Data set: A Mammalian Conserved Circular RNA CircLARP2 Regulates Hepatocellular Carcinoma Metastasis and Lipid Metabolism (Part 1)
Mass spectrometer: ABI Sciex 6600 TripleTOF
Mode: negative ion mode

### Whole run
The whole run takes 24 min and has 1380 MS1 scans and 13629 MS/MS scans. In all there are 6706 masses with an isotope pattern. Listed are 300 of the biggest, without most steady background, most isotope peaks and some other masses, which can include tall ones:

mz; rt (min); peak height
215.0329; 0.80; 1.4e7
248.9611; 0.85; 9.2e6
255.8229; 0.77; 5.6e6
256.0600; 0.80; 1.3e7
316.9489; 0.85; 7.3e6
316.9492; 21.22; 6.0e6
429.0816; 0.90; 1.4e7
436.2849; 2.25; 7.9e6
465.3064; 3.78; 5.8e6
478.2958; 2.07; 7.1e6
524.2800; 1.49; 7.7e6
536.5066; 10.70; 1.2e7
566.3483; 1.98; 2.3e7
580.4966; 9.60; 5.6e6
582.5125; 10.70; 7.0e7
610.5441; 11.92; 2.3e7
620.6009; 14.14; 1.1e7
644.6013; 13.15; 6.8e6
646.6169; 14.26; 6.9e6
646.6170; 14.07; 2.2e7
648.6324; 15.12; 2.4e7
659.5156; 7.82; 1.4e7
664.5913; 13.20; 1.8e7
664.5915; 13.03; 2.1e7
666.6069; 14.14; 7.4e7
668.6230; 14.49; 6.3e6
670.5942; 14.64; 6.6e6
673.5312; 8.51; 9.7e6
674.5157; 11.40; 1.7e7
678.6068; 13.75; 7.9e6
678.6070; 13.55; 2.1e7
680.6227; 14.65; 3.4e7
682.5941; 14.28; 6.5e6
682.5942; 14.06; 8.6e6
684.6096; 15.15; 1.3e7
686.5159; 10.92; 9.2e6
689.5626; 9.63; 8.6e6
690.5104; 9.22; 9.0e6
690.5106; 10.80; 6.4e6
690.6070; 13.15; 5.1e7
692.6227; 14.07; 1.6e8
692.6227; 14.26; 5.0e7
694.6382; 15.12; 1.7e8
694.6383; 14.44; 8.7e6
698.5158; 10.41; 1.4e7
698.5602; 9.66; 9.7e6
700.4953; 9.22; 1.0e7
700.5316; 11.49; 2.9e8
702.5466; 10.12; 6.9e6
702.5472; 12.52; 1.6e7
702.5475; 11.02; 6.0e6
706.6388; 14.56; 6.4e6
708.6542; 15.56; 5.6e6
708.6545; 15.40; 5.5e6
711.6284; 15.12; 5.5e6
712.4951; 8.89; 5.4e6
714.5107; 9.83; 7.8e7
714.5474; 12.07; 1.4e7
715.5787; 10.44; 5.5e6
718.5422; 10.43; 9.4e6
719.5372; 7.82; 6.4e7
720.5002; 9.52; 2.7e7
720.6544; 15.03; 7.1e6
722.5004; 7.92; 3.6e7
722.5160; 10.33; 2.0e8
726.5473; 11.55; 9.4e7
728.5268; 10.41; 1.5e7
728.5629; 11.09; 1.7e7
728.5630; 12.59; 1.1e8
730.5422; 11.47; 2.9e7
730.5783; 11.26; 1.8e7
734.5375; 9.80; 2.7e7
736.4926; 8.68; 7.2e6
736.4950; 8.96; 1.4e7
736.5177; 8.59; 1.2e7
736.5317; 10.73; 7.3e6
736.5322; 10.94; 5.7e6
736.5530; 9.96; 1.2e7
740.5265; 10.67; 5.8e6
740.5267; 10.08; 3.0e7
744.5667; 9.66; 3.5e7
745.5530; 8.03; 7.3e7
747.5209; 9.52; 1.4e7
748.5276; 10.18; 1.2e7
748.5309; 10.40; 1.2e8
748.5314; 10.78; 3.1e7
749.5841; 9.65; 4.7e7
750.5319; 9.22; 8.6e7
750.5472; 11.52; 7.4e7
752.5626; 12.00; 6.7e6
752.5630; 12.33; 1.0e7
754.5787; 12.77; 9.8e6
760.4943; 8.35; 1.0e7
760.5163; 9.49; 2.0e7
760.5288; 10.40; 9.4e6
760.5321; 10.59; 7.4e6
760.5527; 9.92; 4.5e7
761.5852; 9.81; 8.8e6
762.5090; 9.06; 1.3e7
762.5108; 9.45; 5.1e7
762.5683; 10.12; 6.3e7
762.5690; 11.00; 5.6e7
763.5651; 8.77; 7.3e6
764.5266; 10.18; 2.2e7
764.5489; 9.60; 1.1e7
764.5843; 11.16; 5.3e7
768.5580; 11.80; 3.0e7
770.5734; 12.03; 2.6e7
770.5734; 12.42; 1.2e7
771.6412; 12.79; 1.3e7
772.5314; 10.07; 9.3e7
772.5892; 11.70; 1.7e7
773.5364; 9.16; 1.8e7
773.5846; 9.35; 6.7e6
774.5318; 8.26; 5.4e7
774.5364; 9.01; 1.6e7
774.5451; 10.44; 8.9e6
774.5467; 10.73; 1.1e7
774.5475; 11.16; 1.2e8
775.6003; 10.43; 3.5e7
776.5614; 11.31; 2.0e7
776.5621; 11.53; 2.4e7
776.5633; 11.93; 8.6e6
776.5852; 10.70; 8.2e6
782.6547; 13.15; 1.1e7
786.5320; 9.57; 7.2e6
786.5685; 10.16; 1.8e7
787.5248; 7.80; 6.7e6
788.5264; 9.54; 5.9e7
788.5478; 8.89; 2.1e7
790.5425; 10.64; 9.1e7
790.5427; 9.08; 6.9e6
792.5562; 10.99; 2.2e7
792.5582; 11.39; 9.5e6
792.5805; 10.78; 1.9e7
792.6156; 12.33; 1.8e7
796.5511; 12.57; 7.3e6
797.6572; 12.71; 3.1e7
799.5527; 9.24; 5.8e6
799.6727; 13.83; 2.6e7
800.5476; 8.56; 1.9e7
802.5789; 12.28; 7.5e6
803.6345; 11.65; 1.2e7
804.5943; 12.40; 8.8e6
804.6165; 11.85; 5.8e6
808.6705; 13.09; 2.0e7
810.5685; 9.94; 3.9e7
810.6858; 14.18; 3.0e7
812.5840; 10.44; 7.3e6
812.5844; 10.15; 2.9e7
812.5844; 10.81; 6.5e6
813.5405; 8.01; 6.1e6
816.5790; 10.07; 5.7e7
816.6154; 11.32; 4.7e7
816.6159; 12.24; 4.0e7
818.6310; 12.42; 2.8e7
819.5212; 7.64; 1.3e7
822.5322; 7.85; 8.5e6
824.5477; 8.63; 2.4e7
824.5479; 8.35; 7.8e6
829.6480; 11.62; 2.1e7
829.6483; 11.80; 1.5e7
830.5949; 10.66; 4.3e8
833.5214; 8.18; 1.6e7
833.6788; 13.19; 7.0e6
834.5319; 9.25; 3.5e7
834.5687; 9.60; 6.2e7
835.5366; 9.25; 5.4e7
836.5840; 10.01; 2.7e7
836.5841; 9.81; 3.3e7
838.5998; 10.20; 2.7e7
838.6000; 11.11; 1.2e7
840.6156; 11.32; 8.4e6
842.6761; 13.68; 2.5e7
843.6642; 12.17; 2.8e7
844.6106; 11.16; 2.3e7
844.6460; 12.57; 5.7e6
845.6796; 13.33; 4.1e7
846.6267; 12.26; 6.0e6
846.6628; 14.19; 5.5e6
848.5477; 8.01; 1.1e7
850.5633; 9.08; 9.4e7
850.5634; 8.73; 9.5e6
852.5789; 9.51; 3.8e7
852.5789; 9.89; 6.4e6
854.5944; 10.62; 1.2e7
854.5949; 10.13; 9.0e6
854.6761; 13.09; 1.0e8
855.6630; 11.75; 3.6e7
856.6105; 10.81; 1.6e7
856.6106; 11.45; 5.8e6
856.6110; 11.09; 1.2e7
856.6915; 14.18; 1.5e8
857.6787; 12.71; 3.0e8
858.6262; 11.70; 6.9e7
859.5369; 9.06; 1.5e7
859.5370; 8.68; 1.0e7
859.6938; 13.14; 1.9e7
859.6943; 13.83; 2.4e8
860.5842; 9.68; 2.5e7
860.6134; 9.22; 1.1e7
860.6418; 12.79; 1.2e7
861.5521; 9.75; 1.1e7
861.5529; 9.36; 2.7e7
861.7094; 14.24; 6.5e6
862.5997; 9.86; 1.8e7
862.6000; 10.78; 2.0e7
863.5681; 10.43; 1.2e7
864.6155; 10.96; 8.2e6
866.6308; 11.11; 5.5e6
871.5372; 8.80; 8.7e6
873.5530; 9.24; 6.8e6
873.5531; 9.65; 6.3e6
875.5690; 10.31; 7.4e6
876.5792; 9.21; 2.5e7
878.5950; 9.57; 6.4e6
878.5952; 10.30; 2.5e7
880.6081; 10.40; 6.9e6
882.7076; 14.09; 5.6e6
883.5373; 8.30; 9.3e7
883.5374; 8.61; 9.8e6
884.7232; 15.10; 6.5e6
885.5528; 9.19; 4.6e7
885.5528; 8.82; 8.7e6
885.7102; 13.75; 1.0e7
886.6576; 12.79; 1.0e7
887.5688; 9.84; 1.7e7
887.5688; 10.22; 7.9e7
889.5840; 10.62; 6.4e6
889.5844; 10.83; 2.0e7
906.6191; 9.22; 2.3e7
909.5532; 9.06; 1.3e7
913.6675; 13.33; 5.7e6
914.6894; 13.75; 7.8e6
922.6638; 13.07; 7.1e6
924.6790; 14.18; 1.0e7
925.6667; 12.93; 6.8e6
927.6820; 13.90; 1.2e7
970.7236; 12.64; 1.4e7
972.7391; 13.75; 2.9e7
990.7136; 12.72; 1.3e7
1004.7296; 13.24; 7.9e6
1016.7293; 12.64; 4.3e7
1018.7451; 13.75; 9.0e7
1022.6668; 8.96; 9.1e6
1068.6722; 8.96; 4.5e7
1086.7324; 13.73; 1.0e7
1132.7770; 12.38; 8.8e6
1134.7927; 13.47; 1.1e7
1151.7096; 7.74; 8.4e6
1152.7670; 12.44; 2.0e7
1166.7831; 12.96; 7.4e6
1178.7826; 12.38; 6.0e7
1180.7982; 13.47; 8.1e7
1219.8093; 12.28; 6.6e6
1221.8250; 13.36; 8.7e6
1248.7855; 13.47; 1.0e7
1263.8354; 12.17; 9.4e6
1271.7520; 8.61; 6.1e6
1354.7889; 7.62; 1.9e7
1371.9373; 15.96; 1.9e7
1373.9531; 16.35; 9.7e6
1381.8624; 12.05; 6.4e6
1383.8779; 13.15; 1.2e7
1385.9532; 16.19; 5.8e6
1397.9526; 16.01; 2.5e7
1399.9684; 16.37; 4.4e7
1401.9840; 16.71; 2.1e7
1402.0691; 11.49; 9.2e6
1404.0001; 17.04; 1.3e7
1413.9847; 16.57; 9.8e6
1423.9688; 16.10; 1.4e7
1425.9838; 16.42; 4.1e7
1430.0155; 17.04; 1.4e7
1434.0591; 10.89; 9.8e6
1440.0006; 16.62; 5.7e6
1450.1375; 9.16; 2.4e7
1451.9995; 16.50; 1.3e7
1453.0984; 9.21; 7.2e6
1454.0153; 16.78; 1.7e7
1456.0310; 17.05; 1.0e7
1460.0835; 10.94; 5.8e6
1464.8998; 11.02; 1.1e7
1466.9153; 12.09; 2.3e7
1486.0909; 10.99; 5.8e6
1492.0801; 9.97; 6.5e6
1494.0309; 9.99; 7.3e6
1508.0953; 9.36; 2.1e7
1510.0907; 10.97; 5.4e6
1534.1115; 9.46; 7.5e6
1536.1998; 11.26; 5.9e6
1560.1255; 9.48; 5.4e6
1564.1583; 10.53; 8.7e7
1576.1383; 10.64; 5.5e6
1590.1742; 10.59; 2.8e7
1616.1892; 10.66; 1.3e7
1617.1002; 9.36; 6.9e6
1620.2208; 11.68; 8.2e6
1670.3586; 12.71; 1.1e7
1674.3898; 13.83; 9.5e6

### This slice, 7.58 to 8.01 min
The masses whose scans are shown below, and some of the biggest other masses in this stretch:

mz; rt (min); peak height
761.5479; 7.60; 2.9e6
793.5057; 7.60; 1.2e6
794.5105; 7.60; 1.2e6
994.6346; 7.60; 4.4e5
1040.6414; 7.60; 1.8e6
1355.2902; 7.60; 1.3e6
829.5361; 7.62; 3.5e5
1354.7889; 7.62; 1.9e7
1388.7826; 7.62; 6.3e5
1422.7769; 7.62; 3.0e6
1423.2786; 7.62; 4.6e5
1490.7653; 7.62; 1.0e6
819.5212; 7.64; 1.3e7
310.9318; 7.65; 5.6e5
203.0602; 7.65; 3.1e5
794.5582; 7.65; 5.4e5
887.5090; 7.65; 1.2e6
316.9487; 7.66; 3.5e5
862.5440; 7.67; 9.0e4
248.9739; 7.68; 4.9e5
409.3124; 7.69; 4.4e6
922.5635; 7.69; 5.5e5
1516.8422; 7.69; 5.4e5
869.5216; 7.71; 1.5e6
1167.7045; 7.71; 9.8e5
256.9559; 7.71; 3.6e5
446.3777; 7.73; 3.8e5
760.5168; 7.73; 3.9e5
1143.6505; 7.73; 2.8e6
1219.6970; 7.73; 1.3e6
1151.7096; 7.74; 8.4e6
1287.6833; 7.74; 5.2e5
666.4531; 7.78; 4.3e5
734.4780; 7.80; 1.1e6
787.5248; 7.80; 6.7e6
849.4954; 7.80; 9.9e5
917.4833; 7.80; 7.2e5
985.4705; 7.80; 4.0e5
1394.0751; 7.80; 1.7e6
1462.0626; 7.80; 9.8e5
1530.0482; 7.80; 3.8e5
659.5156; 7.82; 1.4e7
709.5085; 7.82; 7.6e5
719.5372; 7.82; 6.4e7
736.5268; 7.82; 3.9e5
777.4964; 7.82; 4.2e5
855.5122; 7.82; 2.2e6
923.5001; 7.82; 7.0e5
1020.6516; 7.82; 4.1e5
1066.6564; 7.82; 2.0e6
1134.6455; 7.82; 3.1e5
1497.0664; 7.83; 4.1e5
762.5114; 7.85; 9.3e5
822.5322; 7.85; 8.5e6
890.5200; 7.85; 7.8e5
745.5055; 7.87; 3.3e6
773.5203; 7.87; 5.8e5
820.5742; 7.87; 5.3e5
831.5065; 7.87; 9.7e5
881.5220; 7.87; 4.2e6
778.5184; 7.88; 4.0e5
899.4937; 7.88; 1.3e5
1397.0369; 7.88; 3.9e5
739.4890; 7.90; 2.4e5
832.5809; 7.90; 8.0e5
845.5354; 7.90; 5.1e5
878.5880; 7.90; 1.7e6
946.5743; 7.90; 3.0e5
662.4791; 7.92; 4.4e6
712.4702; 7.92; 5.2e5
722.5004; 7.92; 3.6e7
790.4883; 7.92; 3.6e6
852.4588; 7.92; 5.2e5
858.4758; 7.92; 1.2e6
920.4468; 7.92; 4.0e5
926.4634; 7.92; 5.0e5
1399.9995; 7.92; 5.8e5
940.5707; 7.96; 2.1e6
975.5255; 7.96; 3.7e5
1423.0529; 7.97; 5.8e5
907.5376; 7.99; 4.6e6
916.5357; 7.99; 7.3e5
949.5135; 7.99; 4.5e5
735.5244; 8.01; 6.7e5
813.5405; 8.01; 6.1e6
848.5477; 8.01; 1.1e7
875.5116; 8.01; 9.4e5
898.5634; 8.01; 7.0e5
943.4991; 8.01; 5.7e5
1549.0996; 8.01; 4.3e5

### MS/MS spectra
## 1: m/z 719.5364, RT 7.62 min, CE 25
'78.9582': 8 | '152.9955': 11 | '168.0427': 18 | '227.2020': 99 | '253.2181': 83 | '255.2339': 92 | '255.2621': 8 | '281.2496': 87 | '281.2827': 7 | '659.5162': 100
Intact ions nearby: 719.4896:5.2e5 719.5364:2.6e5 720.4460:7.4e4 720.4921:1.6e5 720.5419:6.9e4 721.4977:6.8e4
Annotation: Tentative composition C38H76N2O8P-. The spectrum may be mixed.
Annotated peaks:
m/z 659.5162 C36H72N2O6P- (C2H4O2 lost)
m/z 281.2496 C18H33O2-
m/z 255.2339 C16H31O2-
m/z 253.2181 C16H29O2-
m/z 227.2020 C14H27O2-
m/z 168.0427 C4H11NO4P-

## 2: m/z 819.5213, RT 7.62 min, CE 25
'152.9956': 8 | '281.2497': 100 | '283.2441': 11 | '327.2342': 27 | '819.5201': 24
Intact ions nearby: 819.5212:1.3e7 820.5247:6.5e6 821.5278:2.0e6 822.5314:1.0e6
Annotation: Level 3: PG 18:1_22:6 | C46H77O10P | [M-H]-. Chain lengths come from the fragments; sn-positions and double-bond positions are open.
Annotated peaks:
m/z 819.5201 C46H76O10P- precursor
m/z 327.2342 C22H31O2-
m/z 283.2441 C21H31-
m/z 281.2497 C18H33O2-
m/z 152.9956 C3H6O5P-

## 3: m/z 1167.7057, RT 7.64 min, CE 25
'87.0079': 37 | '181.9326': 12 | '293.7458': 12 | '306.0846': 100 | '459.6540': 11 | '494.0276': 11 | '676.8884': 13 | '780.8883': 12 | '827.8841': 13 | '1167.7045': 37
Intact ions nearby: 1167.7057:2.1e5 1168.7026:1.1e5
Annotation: [M-H]- of C57H104N2O22; a weak lead is CCCCCCCCCCCCCC=CC(O)C(COC1OC(CO)C(OC2OC(CO)C(O)C(OC3(C(=O)O)CC(O)C(NC(=O)CO)C(C(O)C(O)CO)O3)C2O)C(O)C1O)NC(=O)CCCCCCCCCCCCCCC or something close to it. This scan alone may not settle the call.
Chance of each structure for C57H104N2O22 [M-H]-:
CCCCCCCCCCCCCC=CC(O)C(COC1OC(CO)C(OC2OC(CO)C(O)C(OC3(C(=O)O)CC(O)C(NC(=O)CO)C(C(O)C(O)CO)O3)C2O)C(O)C1O)NC(=O)CCCCCCCCCCCCCCC 35%
something else 65%
Annotated peaks:
m/z 1167.7045 C57H103N2O22- precursor
m/z 494.0276 C12H16NO20-
m/z 306.0846 C11H16NO9-

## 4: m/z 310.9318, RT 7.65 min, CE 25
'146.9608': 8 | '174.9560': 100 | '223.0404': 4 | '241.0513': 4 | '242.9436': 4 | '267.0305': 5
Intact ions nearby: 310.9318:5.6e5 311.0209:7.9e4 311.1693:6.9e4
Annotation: Reads as inorganic or metal-containing ion.

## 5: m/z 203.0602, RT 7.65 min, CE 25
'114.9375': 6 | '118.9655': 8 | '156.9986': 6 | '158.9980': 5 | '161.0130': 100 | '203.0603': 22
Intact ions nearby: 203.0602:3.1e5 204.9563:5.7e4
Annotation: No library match. Tentative formulas, best first: C8H12ClN2O2- 0.16. Mass differences fit C3H6 to 161.0130.

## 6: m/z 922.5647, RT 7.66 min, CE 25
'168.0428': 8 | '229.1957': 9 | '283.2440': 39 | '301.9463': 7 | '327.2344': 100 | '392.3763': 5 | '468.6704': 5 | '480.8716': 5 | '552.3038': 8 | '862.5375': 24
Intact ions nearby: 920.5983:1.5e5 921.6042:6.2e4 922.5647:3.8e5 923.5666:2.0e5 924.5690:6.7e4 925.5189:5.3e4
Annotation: Lipid: PC 22:6_22:6 (C52H80NO8P, [M+HCOO]-).
Annotated peaks:
m/z 327.2344 C22H31O2-
m/z 283.2440 C21H31-
m/z 168.0428 C4H11NO4P-

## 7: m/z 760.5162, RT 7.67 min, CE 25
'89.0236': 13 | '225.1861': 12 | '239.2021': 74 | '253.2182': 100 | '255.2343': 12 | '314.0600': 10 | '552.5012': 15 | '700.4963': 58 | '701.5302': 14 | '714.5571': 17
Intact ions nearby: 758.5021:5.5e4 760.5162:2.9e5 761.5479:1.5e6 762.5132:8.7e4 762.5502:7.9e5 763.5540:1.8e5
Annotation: Fragments are those of a phosphatidylcholine. Mass fits PC 15:1_16:1, C39H74NO8P, as [M+HCOO]-. Chain lengths come from the fragments; sn-positions and double-bond positions are open.
Annotated peaks:
m/z 700.4963 C38H71NO8P- (C2H4O2 lost)
m/z 552.5012 C34H66NO4-
m/z 314.0600 C16H13NO4P-
m/z 255.2343 C16H31O2-
m/z 253.2182 C16H29O2-
m/z 239.2021 C15H27O2-
m/z 225.1861 C14H25O2-

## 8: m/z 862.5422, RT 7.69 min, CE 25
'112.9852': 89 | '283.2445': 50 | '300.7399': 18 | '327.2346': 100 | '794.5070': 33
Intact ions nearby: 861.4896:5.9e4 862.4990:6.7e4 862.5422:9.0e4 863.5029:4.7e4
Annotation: Tentative composition C51H77NO8P-. Another ion of the same compound would help confirm this.
Annotated peaks:
m/z 327.2346 C22H31O2-
m/z 283.2445 C21H31-

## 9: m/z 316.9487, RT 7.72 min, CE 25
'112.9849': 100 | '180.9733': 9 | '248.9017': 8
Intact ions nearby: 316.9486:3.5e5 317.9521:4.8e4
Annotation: Reads as inorganic or metal-containing ion.

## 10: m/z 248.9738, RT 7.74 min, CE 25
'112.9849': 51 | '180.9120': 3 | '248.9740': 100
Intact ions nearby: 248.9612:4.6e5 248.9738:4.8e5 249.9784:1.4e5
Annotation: Reads as inorganic or metal-containing ion. This scan alone may not settle the call.

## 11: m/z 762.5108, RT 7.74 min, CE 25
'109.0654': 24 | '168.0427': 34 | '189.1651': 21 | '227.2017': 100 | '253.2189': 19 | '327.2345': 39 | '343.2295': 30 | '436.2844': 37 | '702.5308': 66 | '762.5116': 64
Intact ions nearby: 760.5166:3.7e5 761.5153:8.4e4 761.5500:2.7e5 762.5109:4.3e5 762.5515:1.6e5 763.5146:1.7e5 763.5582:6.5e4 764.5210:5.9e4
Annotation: Likely formula C43H74NO8P ([M-H]-, ion C43H73NO8P-). Class: Glycerophospholipids.
Chance of each structure for C43H74NO8P [M-H]-:
CCC=CCC=CCC=CCC=CCC=CCC=CCCC(=O)OC(COC(=O)CCCCCCCCCCCCC)COP(=O)(O)OCCN(C)C 17%
CCC=CCC=CCC=CCC=CCC=CCC=CCCC(=O)OCC(COP(=O)(O)OCCN(C)C)OC(=O)CCCCCCCCCCCCC 15%
something else 68%
Annotated peaks:
m/z 762.5116 C43H73NO8P- precursor
m/z 436.2844 C21H43NO6P-
m/z 343.2295 C22H31O3-
m/z 327.2345 C22H31O2-
m/z 253.2189 C16H29O2-
m/z 227.2017 C14H27O2-
m/z 189.1651 C14H21-
m/z 168.0427 C4H11NO4P-
m/z 109.0654 C7H9O-

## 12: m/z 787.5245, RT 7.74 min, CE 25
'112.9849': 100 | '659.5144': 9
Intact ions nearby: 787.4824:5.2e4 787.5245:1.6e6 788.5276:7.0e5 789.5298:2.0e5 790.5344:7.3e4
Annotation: Elutes with scan 1, and the two masses fit one molecule, C37H75N2O6P, as [M+HCOO]- there and [M+HCOO+HCOONa]- here. So this ion is probably C39H77N2NaO10P-.

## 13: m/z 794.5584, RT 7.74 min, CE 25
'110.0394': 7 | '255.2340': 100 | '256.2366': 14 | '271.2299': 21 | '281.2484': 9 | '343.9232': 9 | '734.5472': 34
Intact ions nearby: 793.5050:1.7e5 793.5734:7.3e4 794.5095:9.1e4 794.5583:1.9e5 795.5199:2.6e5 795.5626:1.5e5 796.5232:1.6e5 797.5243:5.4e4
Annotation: Tentatively the lipid PC 32:0;O (C40H80NO9P, [M+HCOO]-).
Annotated peaks:
m/z 255.2340 C16H31O2-

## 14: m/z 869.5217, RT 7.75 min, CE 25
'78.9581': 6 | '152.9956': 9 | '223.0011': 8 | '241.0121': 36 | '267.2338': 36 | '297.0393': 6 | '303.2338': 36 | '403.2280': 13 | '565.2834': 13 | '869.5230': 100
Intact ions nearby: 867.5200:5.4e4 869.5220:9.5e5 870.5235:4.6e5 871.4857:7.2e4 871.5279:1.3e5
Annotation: phosphatidylinositol; PI 17:1_20:4; C46H79O13P; [M-H]-.
Annotated peaks:
m/z 869.5230 C46H78O13P- precursor
m/z 303.2338 C20H31O2-
m/z 297.0393 C9H14O9P-
m/z 267.2338 C17H31O2-
m/z 241.0121 C6H10O8P-
m/z 223.0011 C6H8O7P-
m/z 152.9956 C3H6O5P-

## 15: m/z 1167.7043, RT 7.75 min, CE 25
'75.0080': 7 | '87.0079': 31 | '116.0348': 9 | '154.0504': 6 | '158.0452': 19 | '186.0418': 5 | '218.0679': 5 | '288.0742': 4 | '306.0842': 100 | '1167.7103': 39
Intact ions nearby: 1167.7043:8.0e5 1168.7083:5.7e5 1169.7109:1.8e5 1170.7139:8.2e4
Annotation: Likely formula C57H104N2O22 ([M-H]-, ion C57H103N2O22-).
Chance of each structure for C57H104N2O22 [M-H]-:
CCCCCCCCCCCCCC=CC(O)C(COC1OC(CO)C(OC2OC(CO)C(O)C(OC3(C(=O)O)CC(O)C(NC(=O)CO)C(C(O)C(O)CO)O3)C2O)C(O)C1O)NC(=O)CCCCCCCCCCCCCCC 43%
something else 57%
Annotated peaks:
m/z 1167.7103 C57H103N2O22- precursor
m/z 306.0842 C11H16NO9-
m/z 288.0742 C11H14NO8-
m/z 218.0679 C8H12NO6-
m/z 186.0418 C7H8NO5-
m/z 116.0348 C4H6NO3-
m/z 75.0080 C2H3O3-

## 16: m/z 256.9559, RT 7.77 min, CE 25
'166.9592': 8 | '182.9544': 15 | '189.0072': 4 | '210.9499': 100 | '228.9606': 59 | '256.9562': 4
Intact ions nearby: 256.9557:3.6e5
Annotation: Reads as inorganic or metal-containing ion.

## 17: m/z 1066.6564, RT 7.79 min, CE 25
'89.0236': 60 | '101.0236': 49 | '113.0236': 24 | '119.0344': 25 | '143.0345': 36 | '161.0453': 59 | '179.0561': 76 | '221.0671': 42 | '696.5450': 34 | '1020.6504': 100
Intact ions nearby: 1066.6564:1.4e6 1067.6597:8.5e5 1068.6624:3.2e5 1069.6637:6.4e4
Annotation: Composition C53H96NO20-; not identified further. Class: Sphingolipids.
Annotated peaks:
m/z 1020.6504 C52H94NO18- (CH2O2 lost)
m/z 696.5450 C40H74NO8-
m/z 221.0671 C8H13O7-
m/z 179.0561 C6H11O6-
m/z 161.0453 C6H9O5-
m/z 143.0345 C6H7O4-
m/z 119.0344 C4H7O4-

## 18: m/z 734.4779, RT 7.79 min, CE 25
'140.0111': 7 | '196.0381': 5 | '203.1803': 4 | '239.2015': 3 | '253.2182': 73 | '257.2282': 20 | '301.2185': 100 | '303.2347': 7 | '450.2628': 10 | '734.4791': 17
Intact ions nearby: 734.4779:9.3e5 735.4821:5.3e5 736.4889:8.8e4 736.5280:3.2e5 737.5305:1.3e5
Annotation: The fragments point to phosphatidylethanolamine: PE 16:1_20:5, C41H70NO8P, [M-H]-.
Annotated peaks:
m/z 734.4791 C41H69NO8P- precursor
m/z 450.2628 C21H41NO7P-
m/z 303.2347 C20H31O2-
m/z 301.2185 C20H29O2-
m/z 257.2282 C19H29-
m/z 253.2182 C16H29O2-
m/z 196.0381 C5H11NO5P-

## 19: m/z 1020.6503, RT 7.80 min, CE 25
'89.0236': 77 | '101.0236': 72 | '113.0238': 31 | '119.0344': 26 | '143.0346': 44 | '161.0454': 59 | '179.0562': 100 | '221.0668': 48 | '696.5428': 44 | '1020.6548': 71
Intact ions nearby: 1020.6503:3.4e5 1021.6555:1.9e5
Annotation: Comes out with scan 17, and the two masses fit one molecule, C52H95NO18, as [M+HCOO]- there and [M-H]- here. [M-H]- of C52H95NO18; a weak lead is iGb3Cer d18:1/16:1, CCCCCCCCCC=CCCCCC(=O)NC(COC1OC(CO)C(OC2OC(CO)C(O)C(OC3OC(CO)C(O)C(O)C3O)C2O)C(O)C1O)C(O)C=CCCCCCCCCCCCCC or something close to it. Class: Sphingolipids.
Annotated peaks:
m/z 1020.6548 C52H94NO18- precursor
m/z 696.5428 C40H74NO8-
m/z 221.0668 C8H13O7-
m/z 179.0562 C6H11O6-
m/z 161.0454 C6H9O5-
m/z 143.0346 C6H7O4-
m/z 119.0344 C4H7O4-

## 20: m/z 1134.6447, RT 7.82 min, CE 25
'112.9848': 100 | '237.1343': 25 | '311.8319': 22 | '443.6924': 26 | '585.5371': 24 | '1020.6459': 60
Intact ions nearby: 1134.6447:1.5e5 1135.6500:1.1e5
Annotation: Comes out with scan 19, and together they fit one molecule, C52H95NO18, as [M-H]- there and [M+CF3COO]- here. So this ion is probably C54H95F3NO20-.

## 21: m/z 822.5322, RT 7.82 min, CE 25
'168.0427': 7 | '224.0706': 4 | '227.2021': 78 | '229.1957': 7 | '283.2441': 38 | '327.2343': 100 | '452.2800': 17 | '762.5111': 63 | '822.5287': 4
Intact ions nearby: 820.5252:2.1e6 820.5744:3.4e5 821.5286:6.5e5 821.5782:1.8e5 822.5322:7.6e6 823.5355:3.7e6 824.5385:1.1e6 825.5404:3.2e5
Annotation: [M+HCOO]- of PC 14:0_22:6, C44H76NO8P (rule-based lipid annotation). Chain lengths come from the fragments; sn-positions and double-bond positions are open.
Annotated peaks:
m/z 822.5287 C45H77NO10P- precursor
m/z 762.5111 C43H73NO8P- (C2H4O2 lost)
m/z 452.2800 C21H43NO7P-
m/z 327.2343 C22H31O2-
m/z 283.2441 C21H31-
m/z 227.2021 C14H27O2-
m/z 224.0706 C7H15NO5P-
m/z 168.0427 C4H11NO4P-

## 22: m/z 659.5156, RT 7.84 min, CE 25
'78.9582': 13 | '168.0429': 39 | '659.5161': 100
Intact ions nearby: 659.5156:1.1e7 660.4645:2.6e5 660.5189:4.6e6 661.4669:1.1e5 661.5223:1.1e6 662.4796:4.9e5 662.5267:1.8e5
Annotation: Likely formula C36H73N2O6P ([M-H]-, ion C36H72N2O6P-).
Annotated peaks:
m/z 659.5161 C36H72N2O6P- precursor
m/z 168.0429 C4H11NO4P-

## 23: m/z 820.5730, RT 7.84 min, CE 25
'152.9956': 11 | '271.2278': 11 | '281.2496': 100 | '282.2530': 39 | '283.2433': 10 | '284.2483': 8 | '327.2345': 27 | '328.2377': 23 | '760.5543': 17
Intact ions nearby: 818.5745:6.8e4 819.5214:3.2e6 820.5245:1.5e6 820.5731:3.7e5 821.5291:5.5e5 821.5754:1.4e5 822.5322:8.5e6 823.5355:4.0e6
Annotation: Tentatively the lipid PC 34:1;O (C42H82NO9P, [M+HCOO]-). The spectrum may be mixed.
Annotated peaks:
m/z 760.5543 C41H79NO9P- (C2H4O2 lost)
m/z 327.2345 C22H31O2-
m/z 283.2433 C21H31-
m/z 281.2496 C18H33O2-
m/z 271.2278 C16H31O3-
m/z 152.9956 C3H6O5P-

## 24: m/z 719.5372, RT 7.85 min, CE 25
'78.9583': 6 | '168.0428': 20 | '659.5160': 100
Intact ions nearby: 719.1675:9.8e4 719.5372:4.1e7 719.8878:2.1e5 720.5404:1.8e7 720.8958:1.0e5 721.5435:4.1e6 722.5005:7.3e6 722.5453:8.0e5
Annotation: Probably SM 32:1;O2, C37H75N2O6P, as [M+HCOO]-.
Annotated peaks:
m/z 659.5160 C36H72N2O6P- (C2H4O2 lost)
m/z 168.0428 C4H11NO4P-

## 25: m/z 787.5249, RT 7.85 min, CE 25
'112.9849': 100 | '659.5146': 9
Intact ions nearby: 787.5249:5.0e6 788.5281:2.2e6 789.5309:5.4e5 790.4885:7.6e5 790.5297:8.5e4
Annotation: Appears at about the same time as scan 24, and the two masses fit one molecule, C37H75N2O6P, as [M+HCOO]- there and [M+HCOO+HCOONa]- here. So this ion is probably C39H77N2NaO10P-.

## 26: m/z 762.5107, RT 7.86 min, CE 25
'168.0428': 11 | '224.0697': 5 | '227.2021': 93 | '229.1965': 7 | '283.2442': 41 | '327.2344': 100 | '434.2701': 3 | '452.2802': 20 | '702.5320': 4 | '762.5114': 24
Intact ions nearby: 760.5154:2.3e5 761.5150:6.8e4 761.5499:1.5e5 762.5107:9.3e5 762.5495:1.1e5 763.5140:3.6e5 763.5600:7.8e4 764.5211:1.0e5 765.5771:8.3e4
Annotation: Comes out with scan 21, which has this ion among its fragments, so it may be a piece broken off in the ion source. From this scan alone: Likely formula C43H74NO8P ([M-H]-, ion C43H73NO8P-). Class: Glycerophospholipids.
Chance of each structure for C43H74NO8P [M-H]-:
CCC=CCC=CCC=CCC=CCC=CCC=CCCC(=O)OC(COC(=O)CCCCCCCCCCCCC)COP(=O)(O)OCCN(C)C 17%
CCC=CCC=CCC=CCC=CCC=CCC=CCCC(=O)OCC(COP(=O)(O)OCCN(C)C)OC(=O)CCCCCCCCCCCCC 15%
something else 68%
Annotated peaks:
m/z 762.5114 C43H73NO8P- precursor
m/z 452.2802 C21H43NO7P-
m/z 327.2344 C22H31O2-
m/z 283.2442 C21H31-
m/z 229.1965 C17H25-
m/z 227.2021 C14H27O2-
m/z 224.0697 C7H15NO5P-
m/z 168.0428 C4H11NO4P-

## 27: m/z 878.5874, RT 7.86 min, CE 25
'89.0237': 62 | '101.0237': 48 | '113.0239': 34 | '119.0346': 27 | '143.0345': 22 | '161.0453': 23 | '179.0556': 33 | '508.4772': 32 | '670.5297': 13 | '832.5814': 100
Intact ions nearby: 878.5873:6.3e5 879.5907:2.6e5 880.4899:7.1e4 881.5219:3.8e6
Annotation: Composition C45H84NO15-; not identified further. Class: Sphingolipids.
Annotated peaks:
m/z 832.5814 C44H82NO13- (CH2O2 lost)
m/z 670.5297 C38H72NO8-
m/z 161.0453 C6H9O5-
m/z 143.0345 C6H7O4-
m/z 119.0346 C4H7O4-
m/z 113.0239 C5H5O3-

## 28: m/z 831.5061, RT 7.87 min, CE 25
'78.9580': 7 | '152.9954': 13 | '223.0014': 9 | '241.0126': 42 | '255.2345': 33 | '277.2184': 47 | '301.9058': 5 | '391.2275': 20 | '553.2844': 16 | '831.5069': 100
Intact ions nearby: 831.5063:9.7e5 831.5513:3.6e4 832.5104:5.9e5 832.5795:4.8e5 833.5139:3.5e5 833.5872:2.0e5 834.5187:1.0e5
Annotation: [M-H]- of PI 16:0_18:3, C43H77O13P (rule-based lipid annotation). Double-bond positions are not determined.
Annotated peaks:
m/z 831.5069 C43H76O13P- precursor
m/z 391.2275 C19H36O6P-
m/z 277.2184 C18H29O2-
m/z 255.2345 C16H31O2-
m/z 241.0126 C6H10O8P-
m/z 223.0014 C6H8O7P-
m/z 152.9954 C3H6O5P-

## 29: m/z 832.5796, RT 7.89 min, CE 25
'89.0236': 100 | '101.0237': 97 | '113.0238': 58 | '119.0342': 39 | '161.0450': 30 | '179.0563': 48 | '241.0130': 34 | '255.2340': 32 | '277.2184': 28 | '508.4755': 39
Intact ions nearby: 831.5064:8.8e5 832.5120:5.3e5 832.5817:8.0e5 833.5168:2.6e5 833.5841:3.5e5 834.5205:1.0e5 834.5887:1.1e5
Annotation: Appears at about the same time as scan 27, and together they fit one molecule, C44H83NO13, as [M+HCOO]- there and [M-H]- here. So this ion is probably C44H82NO13-.

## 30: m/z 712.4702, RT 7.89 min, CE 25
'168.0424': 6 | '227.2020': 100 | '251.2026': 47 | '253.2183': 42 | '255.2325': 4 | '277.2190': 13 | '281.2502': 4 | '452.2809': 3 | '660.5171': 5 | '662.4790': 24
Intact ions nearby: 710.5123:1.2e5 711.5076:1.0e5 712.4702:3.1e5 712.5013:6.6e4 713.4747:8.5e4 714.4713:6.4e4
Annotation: [M+Cl]- of PC 28:0, C36H72NO8P.
Annotated peaks:
m/z 281.2502 C18H33O2-
m/z 277.2190 C18H29O2-
m/z 253.2183 C16H29O2-
m/z 251.2026 C16H27O2-
m/z 227.2020 C14H27O2-

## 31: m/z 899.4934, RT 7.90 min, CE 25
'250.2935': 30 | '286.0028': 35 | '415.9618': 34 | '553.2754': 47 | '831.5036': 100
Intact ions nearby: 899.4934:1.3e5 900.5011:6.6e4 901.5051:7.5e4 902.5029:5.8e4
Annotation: Comes out with scan 28, and the two masses fit one molecule, C43H77O13P, as [M-H]- there and [M-H+HCOONa]- here. Tentatively the lipid PI 34:3 (C43H77O13P, [M-H+HCOONa]-). Another ion of the same compound would help confirm this.

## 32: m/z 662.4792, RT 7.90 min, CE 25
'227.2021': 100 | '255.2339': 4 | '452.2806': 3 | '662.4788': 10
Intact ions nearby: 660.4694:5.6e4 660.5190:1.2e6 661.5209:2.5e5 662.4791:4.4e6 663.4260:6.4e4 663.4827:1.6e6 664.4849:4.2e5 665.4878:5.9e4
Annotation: Composition C35H69NO8P-; not identified further. Class: Glycerophospholipids.
Annotated peaks:
m/z 662.4788 C35H69NO8P- precursor
m/z 227.2021 C14H27O2-

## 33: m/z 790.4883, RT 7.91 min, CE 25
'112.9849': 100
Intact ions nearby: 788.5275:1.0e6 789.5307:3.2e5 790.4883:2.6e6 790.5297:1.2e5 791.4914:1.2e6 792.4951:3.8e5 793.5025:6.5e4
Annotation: Comes out with scan 30, and together they fit one molecule, C36H72NO8P, as [M+Cl]- there and [M+CF3COO]- here. Going by this scan only: Composition C38H74NNaO12P-; not identified further. Another ion of the same compound would help confirm this.

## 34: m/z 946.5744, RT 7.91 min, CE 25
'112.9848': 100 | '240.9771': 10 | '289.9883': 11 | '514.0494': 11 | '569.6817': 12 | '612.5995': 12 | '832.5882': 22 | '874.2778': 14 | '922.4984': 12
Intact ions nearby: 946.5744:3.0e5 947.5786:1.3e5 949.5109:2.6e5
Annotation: Appears at about the same time as scan 27, and the two masses fit one molecule, C44H83NO13, as [M+HCOO]- there and [M+HCOO+HCOONa]- here. Without that clue: Tentative composition C46H83F3NO15-. Another ion of the same compound would help confirm this.

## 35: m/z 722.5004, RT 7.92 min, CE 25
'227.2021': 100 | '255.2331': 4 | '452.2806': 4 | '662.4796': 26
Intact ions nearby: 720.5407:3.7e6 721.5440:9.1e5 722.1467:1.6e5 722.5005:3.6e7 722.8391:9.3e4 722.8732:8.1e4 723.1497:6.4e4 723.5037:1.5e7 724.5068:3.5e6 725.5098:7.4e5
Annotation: Appears at about the same time as scan 30, and together they fit one molecule, C36H72NO8P, as [M+Cl]- there and [M+HCOO]- here. Lipid: PC 14:0_14:0 (C36H72NO8P, [M+HCOO]-). The spectrum gives chain length, not branching or attachment site.
Annotated peaks:
m/z 662.4796 C35H69NO8P- (C2H4O2 lost)
m/z 452.2806 C21H43NO7P-
m/z 255.2331 C16H31O2-
m/z 227.2021 C14H27O2-

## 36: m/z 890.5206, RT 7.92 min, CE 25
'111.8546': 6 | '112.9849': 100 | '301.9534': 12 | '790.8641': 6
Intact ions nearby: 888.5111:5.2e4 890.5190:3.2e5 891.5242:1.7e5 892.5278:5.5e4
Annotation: Elutes with scan 21, and together they fit one molecule, C44H76NO8P, as [M+HCOO]- there and [M+HCOO+HCOONa]- here. So this ion is probably C46H78NNaO12P-.

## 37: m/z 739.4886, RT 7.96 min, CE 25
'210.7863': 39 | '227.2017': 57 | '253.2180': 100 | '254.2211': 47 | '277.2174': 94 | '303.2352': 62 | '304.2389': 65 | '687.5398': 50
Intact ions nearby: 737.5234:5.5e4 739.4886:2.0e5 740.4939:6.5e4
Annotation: Appears at about the same time as scan 30, and together they fit one molecule, C36H72NO8P, as [M+Cl]- there and [M+NO3]- here. Going by this scan only: Tentatively the lipid PC 30:1 (C38H74NO8P, [M+Cl]-). What was isolated is the M+1 isotope of that ion.

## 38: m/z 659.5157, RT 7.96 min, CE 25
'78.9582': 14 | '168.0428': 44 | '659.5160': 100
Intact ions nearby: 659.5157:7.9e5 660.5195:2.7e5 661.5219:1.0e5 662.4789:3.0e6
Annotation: Comes out with scan 24, whose fragments include this mass, so it may be a piece formed before the scan. Going by this scan only: Composition C36H72N2O6P-; not identified further. This scan alone may not settle the call.
Annotated peaks:
m/z 659.5160 C36H72N2O6P- precursor
m/z 168.0428 C4H11NO4P-

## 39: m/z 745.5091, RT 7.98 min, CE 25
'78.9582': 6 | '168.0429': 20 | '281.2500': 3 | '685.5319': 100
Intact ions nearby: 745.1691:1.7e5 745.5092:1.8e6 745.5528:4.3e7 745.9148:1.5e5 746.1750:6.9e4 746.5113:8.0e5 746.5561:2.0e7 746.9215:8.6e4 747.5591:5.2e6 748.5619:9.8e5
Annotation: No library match. Tentative formulas, best first: C39H75N2O7P2- 0.12. The spectrum may be mixed.

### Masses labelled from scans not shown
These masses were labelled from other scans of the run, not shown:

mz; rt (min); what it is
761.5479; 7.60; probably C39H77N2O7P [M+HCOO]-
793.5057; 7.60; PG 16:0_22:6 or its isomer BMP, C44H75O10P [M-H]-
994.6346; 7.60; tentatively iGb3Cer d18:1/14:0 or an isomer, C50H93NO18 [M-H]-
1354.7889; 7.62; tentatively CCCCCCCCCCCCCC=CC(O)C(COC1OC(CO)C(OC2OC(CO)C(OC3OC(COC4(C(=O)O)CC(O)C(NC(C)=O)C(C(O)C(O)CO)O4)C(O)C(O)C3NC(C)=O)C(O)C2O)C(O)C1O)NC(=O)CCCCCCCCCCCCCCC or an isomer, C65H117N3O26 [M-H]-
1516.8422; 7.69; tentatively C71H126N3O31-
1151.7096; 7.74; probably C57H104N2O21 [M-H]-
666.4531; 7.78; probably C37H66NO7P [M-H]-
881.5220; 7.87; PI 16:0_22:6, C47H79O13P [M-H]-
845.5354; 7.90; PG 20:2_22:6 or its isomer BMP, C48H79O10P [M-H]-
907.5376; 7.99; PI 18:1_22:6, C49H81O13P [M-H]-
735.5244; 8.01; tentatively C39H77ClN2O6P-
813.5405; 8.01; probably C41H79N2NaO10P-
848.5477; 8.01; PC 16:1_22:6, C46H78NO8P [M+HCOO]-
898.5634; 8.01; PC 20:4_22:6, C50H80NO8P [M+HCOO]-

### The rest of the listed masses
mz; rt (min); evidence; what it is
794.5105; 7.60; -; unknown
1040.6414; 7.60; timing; probably [M+HCOO]- of the molecule that gives 994.6346 (tentatively iGb3Cer d18:1/14:0 or an isomer)
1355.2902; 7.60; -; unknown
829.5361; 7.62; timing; probably [M+HCOO+HCOONa]- of the molecule that gives 761.5479 (C39H77N2O7P)
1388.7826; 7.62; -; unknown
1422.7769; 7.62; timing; probably [M-H+HCOONa]- of the molecule that gives 1354.7889 (C65H117N3O26)
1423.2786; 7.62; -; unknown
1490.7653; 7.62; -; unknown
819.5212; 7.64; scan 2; PG 18:1_22:6 or its isomer BMP, C46H77O10P [M-H]-
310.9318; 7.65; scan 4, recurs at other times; probably an inorganic or metal-containing ion (perhaps background, or a peak's tail)
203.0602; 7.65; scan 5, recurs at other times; unknown (perhaps background, or a peak's tail)
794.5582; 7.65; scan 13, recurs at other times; tentatively PC 32:0;O, C40H80NO9P [M+HCOO]- (perhaps background, or a peak's tail)
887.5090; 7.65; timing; probably [M-H+HCOONa]- of the molecule that gives 819.5212 (PG 18:1_22:6 or its isomer BMP)
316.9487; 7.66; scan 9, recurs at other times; probably an inorganic or metal-containing ion (perhaps background, or a peak's tail)
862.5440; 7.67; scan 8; tentatively C51H77NO8P-
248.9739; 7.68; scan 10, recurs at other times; probably an inorganic or metal-containing ion (perhaps background, or a peak's tail)
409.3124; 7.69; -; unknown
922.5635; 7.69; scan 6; PC 22:6_22:6, C52H80NO8P [M+HCOO]-
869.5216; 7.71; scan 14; PI 17:1_20:4, C46H79O13P [M-H]-
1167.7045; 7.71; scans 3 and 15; tentatively CCCCCCCCCCCCCC=CC(O)C(COC1OC(CO)C(OC2OC(CO)C(O)C(OC3(C(=O)O)CC(O)C(NC(=O)CO)C(C(O)C(O)CO)O3)C2O)C(O)C1O)NC(=O)CCCCCCCCCCCCCCC or an isomer, C57H104N2O22 [M-H]-
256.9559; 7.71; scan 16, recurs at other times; probably an inorganic or metal-containing ion (perhaps background, or a peak's tail)
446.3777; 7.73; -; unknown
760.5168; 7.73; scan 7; PC 15:1_16:1, C39H74NO8P [M+HCOO]-
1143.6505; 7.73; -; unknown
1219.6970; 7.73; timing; probably [M-H+HCOONa]- of the molecule that gives 1151.7096 (C57H104N2O21)
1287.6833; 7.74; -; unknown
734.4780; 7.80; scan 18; PE 16:1_20:5, C41H70NO8P [M-H]-
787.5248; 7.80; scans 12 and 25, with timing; probably [M+HCOO+HCOONa]- of the molecule that gives 719.5372 (likely SM 32:1;O2)
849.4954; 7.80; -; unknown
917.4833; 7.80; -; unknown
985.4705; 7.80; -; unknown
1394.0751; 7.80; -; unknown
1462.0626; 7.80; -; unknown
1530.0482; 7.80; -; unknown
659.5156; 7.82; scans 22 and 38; probably C36H73N2O6P [M-H]-
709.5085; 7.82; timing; probably [M+Cl]- of the molecule that gives 719.5372 (likely SM 32:1;O2)
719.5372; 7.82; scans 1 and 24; likely SM 32:1;O2, C37H75N2O6P [M+HCOO]-
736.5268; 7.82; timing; probably [M+NO3]- of the molecule that gives 719.5372 (likely SM 32:1;O2)
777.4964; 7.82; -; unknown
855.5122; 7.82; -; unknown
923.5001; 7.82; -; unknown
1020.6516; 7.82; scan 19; tentatively iGb3Cer d18:1/16:1 or an isomer, C52H95NO18 [M-H]-
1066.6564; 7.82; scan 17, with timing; probably [M+HCOO]- of the molecule that gives 1020.6516 (tentatively iGb3Cer d18:1/16:1 or an isomer)
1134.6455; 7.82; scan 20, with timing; probably [M+CF3COO]- of the molecule that gives 1020.6516 (tentatively iGb3Cer d18:1/16:1 or an isomer)
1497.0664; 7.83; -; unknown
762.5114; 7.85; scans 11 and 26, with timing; C43H73NO8P-, probably an in-source fragment of the molecule that gives 822.5322 (PC 14:0_22:6)
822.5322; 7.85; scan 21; PC 14:0_22:6, C44H76NO8P [M+HCOO]-
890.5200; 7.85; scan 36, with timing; probably [M+HCOO+HCOONa]- of the molecule that gives 822.5322 (PC 14:0_22:6)
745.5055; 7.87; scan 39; unknown
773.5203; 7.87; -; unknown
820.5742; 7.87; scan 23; tentatively PC 34:1;O, C42H82NO9P [M+HCOO]- (the spectrum may be mixed)
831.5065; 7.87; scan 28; PI 16:0_18:3, C43H77O13P [M-H]-
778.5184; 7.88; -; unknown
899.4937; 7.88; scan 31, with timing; probably [M-H+HCOONa]- of the molecule that gives 831.5065 (PI 16:0_18:3)
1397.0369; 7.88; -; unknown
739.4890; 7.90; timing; probably [M+NO3]- of the molecule that gives 722.5004 (PC 14:0_14:0)
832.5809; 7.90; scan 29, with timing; probably [M-H]- of the molecule that gives 878.5880 (C44H83NO13)
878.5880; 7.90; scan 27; C45H84NO15-, which with 832.5809 fits [M+HCOO]- of C44H83NO13
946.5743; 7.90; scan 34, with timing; tentatively C46H83F3NO15-, though it may just be [M+HCOO+HCOONa]- of the molecule that gives 878.5880 (C44H83NO13)
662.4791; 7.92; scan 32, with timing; C35H69NO8P-, probably an in-source fragment of the molecule that gives 722.5004 (PC 14:0_14:0)
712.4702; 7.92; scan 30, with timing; probably [M+Cl]- of the molecule that gives 722.5004 (PC 14:0_14:0)
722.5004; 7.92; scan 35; PC 14:0_14:0, C36H72NO8P [M+HCOO]-
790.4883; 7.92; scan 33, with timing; probably [M+HCOO+HCOONa]- of the molecule that gives 722.5004 (PC 14:0_14:0)
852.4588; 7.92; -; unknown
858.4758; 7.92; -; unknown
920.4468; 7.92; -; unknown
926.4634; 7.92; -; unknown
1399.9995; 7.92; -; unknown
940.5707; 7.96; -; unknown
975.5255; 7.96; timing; probably [M-H+HCOONa]- of the molecule that gives 907.5376 (PI 18:1_22:6)
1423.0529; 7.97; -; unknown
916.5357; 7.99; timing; probably [M+HCOO+HCOONa]- of the molecule that gives 848.5477 (PC 16:1_22:6)
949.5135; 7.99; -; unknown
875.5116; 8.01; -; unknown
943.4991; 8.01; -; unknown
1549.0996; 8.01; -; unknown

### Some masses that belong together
- At 7.60 min, 2 masses probably come from one molecule, tentatively iGb3Cer d18:1/14:0 or an isomer (C50H93NO18): 994.6346 [M-H]- and 1040.6414 [M+HCOO]-.
- At 7.60 min, 2 masses probably come from one molecule, C39H77N2O7P: 761.5479 [M+HCOO]- and 829.5361 [M+HCOO+HCOONa]-.
- At 7.62 min, 2 masses probably come from one molecule, tentatively CCCCCCCCCCCCCC=CC(O)C(COC1OC(CO)C(OC2OC(CO)C(OC3OC(COC4(C(=O)O)CC(O)C(NC(C)=O)C(C(O)C(O)CO)O4)C(O)C(O)C3NC(C)=O)C(O)C2O)C(O)C1O)NC(=O)CCCCCCCCCCCCCCC or an isomer (C65H117N3O26): 1354.7889 [M-H]- and 1422.7769 [M-H+HCOONa]-.
- At 7.64 min, 2 masses probably come from one molecule, PG 18:1_22:6 or its isomer BMP (C46H77O10P): 819.5212 [M-H]- and 887.5090 [M-H+HCOONa]-.
- At 7.74 min, 2 masses probably come from one molecule, C57H104N2O21: 1151.7096 [M-H]- and 1219.6970 [M-H+HCOONa]-.
- At 7.82 min, 4 masses probably come from one molecule, likely SM 32:1;O2 (C37H75N2O6P): 719.5372 [M+HCOO]-, 709.5085 [M+Cl]-, 736.5268 [M+NO3]- and 787.5248 [M+HCOO+HCOONa]-.
- At 7.82 min, 3 masses probably come from one molecule, tentatively iGb3Cer d18:1/16:1 or an isomer (C52H95NO18): 1020.6516 [M-H]-, 1066.6564 [M+HCOO]- and 1134.6455 [M+CF3COO]-.
- At 7.85 min, 3 masses probably come from one molecule, PC 14:0_22:6 (C44H76NO8P): 822.5322 [M+HCOO]-, 890.5200 [M+HCOO+HCOONa]- and 762.5114 fragment.
- At 7.87 min, 2 masses probably come from one molecule, PI 16:0_18:3 (C43H77O13P): 831.5065 [M-H]- and 899.4937 [M-H+HCOONa]-.
- At 7.90 min, 2 masses probably come from one molecule, C44H83NO13: 878.5880 [M+HCOO]- and 832.5809 [M-H]-.
- At 7.92 min, 5 masses probably come from one molecule, PC 14:0_14:0 (C36H72NO8P): 722.5004 [M+HCOO]-, 712.4702 [M+Cl]-, 739.4890 [M+NO3]-, 790.4883 [M+HCOO+HCOONa]- and 662.4791 fragment.
- At 7.99 min, 2 masses probably come from one molecule, PI 18:1_22:6 (C49H81O13P): 907.5376 [M-H]- and 975.5255 [M-H+HCOONa]-.
- At 8.01 min, 2 masses probably come from one molecule, PC 16:1_22:6 (C46H78NO8P): 848.5477 [M+HCOO]- and 916.5357 [M+HCOO+HCOONa]-.